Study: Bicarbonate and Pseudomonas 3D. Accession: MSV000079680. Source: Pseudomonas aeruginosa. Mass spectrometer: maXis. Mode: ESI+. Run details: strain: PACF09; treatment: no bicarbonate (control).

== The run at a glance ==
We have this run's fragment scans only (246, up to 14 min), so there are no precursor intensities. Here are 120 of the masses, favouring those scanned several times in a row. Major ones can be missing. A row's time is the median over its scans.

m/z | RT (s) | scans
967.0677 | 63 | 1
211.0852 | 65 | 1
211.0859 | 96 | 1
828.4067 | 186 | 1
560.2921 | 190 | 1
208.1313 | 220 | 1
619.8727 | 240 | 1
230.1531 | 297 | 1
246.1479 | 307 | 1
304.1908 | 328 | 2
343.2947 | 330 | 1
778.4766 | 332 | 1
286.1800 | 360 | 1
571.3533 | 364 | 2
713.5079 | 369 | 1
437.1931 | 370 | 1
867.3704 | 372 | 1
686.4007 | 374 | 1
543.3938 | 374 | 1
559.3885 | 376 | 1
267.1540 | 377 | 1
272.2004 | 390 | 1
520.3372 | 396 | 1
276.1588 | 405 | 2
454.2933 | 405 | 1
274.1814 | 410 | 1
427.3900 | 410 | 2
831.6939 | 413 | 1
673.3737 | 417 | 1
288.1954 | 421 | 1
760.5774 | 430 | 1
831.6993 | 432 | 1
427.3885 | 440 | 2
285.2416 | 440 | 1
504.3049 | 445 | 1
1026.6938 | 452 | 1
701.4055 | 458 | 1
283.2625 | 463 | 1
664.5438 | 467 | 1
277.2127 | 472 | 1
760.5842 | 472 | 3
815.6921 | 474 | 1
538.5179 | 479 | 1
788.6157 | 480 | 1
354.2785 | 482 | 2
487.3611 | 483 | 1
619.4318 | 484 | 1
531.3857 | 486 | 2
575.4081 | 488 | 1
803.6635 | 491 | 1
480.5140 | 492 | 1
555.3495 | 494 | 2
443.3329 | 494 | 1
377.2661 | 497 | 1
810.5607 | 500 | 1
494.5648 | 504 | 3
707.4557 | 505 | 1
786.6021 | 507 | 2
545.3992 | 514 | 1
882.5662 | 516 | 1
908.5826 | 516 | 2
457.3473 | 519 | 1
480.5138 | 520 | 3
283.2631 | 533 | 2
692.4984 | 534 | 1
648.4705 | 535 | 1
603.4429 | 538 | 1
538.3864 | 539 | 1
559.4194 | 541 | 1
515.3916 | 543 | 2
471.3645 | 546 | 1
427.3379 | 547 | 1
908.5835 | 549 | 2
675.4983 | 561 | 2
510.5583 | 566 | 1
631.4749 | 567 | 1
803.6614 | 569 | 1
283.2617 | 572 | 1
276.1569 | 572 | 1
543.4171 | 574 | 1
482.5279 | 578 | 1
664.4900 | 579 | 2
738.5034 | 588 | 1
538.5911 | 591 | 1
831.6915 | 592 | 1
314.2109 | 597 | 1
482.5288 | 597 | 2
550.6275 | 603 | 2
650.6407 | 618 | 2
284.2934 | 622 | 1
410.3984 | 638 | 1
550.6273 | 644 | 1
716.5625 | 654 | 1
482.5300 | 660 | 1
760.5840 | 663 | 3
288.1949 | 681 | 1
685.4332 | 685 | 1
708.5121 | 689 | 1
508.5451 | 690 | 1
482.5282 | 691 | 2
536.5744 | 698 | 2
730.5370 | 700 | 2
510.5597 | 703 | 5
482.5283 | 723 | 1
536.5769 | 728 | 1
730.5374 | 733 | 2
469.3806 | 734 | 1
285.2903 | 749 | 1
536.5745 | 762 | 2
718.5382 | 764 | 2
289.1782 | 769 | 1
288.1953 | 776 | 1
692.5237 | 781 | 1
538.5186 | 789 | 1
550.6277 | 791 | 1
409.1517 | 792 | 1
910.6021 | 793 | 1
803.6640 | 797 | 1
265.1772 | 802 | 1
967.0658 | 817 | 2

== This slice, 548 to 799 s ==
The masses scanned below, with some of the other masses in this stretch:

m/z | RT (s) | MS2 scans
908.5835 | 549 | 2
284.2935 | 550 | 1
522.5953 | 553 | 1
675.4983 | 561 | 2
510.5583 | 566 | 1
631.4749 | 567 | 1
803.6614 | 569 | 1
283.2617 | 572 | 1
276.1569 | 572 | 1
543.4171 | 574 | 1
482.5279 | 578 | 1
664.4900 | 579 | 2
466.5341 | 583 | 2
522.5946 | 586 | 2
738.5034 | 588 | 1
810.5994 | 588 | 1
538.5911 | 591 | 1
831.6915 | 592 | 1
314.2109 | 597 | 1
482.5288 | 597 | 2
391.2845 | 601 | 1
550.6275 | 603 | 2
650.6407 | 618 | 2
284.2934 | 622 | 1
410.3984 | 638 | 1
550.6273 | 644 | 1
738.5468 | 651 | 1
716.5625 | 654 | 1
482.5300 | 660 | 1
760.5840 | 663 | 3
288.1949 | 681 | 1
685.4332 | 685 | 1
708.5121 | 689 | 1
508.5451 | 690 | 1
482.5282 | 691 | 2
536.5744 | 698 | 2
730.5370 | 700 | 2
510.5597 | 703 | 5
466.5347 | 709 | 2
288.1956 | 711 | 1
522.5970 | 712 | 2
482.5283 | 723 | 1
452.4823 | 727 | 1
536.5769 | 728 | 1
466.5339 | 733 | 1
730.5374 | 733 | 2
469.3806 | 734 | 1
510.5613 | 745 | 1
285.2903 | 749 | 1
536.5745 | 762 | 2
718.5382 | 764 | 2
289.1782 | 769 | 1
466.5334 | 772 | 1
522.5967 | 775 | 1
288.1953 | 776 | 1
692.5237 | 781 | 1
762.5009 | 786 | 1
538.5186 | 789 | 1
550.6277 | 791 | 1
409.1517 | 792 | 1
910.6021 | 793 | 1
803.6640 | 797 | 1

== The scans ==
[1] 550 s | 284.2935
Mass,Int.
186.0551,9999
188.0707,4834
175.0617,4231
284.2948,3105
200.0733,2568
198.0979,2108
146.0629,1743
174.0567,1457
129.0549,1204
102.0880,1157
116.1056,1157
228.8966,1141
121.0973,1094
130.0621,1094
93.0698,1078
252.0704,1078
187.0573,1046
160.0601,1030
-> The ion is C18H38NO+. A better scan would help confirm this. Some main peaks are unassigned, so the spectrum may be mixed.

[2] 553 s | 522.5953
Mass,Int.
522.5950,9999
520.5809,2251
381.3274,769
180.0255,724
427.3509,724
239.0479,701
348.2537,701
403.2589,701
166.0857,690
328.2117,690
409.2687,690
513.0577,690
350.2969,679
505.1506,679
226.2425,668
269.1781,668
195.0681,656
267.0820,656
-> Best ion formula, uncertain: C36H76N+.

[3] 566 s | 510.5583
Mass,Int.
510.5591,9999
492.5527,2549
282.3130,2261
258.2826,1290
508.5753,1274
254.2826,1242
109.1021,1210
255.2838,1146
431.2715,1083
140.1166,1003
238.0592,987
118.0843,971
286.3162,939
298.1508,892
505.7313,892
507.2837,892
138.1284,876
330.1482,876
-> Best ion formula, uncertain: C34H72NO+. A better scan would help confirm this.

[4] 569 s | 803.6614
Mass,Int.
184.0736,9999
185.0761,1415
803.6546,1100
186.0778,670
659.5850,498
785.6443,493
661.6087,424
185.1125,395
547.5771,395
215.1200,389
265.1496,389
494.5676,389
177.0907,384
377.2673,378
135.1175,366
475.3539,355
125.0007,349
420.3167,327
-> Best ion formula, uncertain: C45H92N2O7P+.
Peak formulas, by exact mass:
  803.6546 C45H92N2O7P+ (precursor)
  184.0736 C5H15NO4P+

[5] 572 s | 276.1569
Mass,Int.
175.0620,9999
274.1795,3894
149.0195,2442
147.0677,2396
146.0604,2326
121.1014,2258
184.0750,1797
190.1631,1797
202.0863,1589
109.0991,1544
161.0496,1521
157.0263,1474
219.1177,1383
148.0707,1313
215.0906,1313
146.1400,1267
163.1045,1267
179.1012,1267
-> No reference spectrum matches. No confident formula. By mass alone: 146.1400 C5H16N5+, 121.1014 C9H13+.

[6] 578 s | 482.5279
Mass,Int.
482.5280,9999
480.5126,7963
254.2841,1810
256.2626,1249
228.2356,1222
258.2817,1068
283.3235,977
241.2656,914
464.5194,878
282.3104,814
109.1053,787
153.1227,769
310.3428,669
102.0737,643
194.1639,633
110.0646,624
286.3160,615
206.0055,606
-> Best ion formula, uncertain: C32H68NO+. A better scan would help confirm this.

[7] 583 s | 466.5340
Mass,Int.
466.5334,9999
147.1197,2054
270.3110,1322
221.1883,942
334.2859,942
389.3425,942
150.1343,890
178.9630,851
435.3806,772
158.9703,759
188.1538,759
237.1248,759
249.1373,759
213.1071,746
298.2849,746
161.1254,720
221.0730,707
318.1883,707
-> Best ion formula, uncertain: C32H68N+.

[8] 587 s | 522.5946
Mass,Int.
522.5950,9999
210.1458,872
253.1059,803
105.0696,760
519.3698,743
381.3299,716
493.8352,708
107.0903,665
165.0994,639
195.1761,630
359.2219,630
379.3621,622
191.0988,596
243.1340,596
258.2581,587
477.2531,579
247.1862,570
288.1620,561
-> Best ion formula, uncertain: C36H76N+. A better scan would help confirm this.

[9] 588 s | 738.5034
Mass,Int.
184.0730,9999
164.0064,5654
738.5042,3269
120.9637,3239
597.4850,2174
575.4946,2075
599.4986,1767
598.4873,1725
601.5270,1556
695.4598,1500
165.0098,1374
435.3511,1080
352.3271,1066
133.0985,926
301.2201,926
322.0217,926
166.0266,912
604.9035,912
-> Best ion formula, uncertain: C39H74NNaO8P+.
Peak formulas, by exact mass:
  738.5042 C39H74NNaO8P+ (precursor)
  695.4598 C37H69NaO8P+ (C2H5N lost)
  599.4986 C37H68NaO4+

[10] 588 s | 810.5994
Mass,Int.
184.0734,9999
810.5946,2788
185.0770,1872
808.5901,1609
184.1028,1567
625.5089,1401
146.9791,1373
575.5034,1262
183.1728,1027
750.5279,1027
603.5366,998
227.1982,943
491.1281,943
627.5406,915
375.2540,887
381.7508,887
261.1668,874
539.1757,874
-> Likely the lipid PC 38:4 (C46H84NO8P, [M+H]+).
Peak formulas, by exact mass:
  625.5089 C40H67NO4+•
  603.5366 C39H71O4+
  575.5034 C37H67O4+
  375.2540 C23H35O4+
  184.0734 C5H15NO4P+
  183.1728 C12H23O+

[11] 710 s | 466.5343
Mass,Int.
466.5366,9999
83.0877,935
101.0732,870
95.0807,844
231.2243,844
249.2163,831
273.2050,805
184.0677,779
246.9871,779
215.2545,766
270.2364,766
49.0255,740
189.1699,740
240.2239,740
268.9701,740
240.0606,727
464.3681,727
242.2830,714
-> Best ion formula, uncertain: C32H68N+.

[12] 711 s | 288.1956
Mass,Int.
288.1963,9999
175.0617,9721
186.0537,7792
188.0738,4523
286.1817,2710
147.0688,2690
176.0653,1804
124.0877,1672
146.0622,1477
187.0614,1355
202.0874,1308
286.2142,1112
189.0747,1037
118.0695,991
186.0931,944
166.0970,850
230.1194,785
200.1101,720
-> The ion is C18H26NO2+. A better scan would help confirm this.

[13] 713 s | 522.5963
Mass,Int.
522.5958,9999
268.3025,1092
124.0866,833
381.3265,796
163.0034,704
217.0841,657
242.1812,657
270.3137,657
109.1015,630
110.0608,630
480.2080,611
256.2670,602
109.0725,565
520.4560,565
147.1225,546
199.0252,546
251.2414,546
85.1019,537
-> Best ion formula, uncertain: C36H76N+.

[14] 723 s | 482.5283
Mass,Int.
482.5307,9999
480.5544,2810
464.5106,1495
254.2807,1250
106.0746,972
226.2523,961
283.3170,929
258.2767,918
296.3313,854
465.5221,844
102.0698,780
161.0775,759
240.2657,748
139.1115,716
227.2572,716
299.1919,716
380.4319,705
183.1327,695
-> The ion is C32H68NO+. A better scan would help confirm this.

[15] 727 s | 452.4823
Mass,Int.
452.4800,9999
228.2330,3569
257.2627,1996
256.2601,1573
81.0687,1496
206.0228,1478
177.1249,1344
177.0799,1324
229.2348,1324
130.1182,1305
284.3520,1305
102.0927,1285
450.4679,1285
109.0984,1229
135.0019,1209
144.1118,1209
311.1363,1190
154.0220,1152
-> Best ion formula, uncertain: C30H62NO+. Some main peaks are unassigned, so the spectrum may be mixed.

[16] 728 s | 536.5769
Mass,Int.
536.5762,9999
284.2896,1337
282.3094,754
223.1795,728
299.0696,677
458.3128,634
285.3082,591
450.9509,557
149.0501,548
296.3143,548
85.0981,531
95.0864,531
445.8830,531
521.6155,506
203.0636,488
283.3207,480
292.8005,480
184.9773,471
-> Best ion formula, uncertain: C36H74NO+. A better scan would help confirm this.

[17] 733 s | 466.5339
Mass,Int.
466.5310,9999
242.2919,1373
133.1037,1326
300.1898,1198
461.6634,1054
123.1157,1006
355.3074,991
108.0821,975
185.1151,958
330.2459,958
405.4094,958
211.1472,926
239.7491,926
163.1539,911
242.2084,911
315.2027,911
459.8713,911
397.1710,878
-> Best ion formula, uncertain: C32H68N+. A better scan would help confirm this.

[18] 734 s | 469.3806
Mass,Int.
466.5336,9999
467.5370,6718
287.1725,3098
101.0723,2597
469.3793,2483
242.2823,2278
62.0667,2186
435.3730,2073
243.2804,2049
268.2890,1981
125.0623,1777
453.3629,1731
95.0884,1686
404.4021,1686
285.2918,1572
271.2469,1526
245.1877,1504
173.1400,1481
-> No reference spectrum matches. No confident formula.

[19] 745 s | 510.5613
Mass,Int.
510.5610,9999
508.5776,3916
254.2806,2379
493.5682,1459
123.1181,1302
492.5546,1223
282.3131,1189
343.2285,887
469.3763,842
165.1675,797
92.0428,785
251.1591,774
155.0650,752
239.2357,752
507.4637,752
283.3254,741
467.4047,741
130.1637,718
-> Best ion formula, uncertain: C34H72NO+. A better scan would help confirm this.

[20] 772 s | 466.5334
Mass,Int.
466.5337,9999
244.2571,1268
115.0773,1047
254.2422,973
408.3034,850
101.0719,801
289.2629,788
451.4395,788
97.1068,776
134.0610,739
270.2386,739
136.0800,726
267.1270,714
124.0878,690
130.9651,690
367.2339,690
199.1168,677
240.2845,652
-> Best ion formula, uncertain: C32H68N+. A better scan would help confirm this.

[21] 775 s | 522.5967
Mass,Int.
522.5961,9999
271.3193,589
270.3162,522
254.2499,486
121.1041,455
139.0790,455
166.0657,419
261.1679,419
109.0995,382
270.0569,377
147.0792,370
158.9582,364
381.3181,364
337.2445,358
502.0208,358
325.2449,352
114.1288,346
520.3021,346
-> Best ion formula, uncertain: C36H76N+.

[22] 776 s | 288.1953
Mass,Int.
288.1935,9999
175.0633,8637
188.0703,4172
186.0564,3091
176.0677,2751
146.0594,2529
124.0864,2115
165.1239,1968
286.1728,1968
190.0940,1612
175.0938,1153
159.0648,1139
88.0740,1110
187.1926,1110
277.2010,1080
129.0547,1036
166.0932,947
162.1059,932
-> The ion is C18H26NO2+.

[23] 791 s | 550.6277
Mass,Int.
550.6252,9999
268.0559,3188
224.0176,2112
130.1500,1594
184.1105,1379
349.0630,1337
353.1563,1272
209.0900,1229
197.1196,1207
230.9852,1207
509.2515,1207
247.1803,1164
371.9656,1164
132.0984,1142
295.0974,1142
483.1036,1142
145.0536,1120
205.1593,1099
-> Best ion formula, uncertain: C38H80N+. Some main peaks are unassigned, so the spectrum may be mixed.

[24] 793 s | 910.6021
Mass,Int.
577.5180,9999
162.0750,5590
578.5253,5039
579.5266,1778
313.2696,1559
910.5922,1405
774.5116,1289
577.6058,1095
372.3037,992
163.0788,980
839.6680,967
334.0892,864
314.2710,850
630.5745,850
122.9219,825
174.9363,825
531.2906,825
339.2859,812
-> Best ion formula, uncertain: C46H89NO14P+.
Structure candidates for C46H88NO14P [M+H]+, most likely first:
  CCCCCCC=CCCCCCCCCCC(=O)OCC(COP(=O)(O)OCC(CO)OC1OC(CO)C(O)C(O)C1N)OC(=O)CCCCCCCCCCCCCCC, p=13%
  not listed, p=87%
Peak formulas, by exact mass:
  910.5922 C46H89NO14P+ (precursor)
  578.5253 C33H73NO4P+
  577.5180 C37H69O4+
  531.2906 C23H48O11P+
  314.2710 C18H36NO3+
  162.0750 C6H12NO4+

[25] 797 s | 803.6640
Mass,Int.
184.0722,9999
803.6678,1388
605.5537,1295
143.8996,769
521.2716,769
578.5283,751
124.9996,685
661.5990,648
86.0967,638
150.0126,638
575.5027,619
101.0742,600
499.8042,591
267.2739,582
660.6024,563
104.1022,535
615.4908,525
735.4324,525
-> Best ion formula, uncertain: C45H92N2O7P+.
Peak formulas, by exact mass:
  803.6678 C45H92N2O7P+ (precursor)
  660.6024 C39H83NO4P+
  578.5283 C33H73NO4P+
  184.0722 C5H15NO4P+
  124.9996 C2H6O4P+
  86.0967 C5H12N+

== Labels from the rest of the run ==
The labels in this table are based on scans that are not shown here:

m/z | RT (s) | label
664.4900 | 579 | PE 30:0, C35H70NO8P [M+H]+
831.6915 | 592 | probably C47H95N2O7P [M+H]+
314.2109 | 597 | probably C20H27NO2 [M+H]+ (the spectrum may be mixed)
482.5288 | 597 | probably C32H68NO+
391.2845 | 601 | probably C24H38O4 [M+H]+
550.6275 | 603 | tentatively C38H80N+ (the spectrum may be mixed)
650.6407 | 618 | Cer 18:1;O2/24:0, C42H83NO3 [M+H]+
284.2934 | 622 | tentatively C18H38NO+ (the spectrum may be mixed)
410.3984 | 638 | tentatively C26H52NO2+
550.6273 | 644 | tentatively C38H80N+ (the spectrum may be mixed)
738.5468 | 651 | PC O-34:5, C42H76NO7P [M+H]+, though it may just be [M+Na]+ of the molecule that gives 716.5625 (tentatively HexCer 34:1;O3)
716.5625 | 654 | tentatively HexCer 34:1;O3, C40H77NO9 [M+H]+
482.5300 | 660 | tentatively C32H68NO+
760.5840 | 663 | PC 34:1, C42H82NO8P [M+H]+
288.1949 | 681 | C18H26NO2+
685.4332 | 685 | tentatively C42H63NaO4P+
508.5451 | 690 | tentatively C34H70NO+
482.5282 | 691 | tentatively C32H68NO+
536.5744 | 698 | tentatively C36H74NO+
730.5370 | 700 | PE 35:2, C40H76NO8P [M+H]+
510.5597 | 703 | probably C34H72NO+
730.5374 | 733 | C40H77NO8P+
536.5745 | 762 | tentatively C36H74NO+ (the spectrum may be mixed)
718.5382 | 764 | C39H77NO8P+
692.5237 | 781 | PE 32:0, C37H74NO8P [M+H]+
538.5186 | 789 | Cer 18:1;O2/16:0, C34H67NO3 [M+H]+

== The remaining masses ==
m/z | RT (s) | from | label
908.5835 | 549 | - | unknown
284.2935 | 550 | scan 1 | probably C18H38NO+ (the spectrum may be mixed)
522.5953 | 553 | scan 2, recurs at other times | tentatively C36H76N+ (perhaps background, or a peak's tail)
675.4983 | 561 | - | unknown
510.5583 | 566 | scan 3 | tentatively C34H72NO+
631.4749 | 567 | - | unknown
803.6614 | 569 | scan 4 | tentatively C45H92N2O7P+
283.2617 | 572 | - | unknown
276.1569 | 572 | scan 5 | unknown
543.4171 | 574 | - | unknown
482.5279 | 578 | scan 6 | tentatively C32H68NO+
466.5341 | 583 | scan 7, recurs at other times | tentatively C32H68N+ (perhaps background, or a peak's tail)
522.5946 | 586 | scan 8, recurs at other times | tentatively C36H76N+ (perhaps background, or a peak's tail)
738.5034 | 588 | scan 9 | tentatively C39H74NNaO8P+
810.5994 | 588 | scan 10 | likely PC 38:4, C46H84NO8P [M+H]+
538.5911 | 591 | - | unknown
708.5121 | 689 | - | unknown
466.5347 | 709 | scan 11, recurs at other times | tentatively C32H68N+ (perhaps background, or a peak's tail)
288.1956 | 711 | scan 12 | probably C18H26NO2+
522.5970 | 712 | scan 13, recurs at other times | tentatively C36H76N+ (perhaps background, or a peak's tail)
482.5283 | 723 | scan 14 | probably C32H68NO+
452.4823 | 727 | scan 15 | tentatively C30H62NO+ (the spectrum may be mixed)
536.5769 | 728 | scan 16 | tentatively C36H74NO+
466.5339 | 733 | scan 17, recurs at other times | tentatively C32H68N+ (perhaps background, or a peak's tail)
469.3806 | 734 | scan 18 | unknown
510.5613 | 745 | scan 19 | tentatively C34H72NO+
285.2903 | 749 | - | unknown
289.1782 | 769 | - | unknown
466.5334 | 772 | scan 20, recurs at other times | tentatively C32H68N+ (perhaps background, or a peak's tail)
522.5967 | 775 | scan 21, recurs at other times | tentatively C36H76N+ (perhaps background, or a peak's tail)
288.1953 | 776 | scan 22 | probably C18H26NO2+
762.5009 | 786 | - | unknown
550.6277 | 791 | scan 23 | tentatively C38H80N+ (the spectrum may be mixed)
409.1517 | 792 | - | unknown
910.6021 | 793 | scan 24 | tentatively C46H89NO14P+
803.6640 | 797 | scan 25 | tentatively C45H92N2O7P+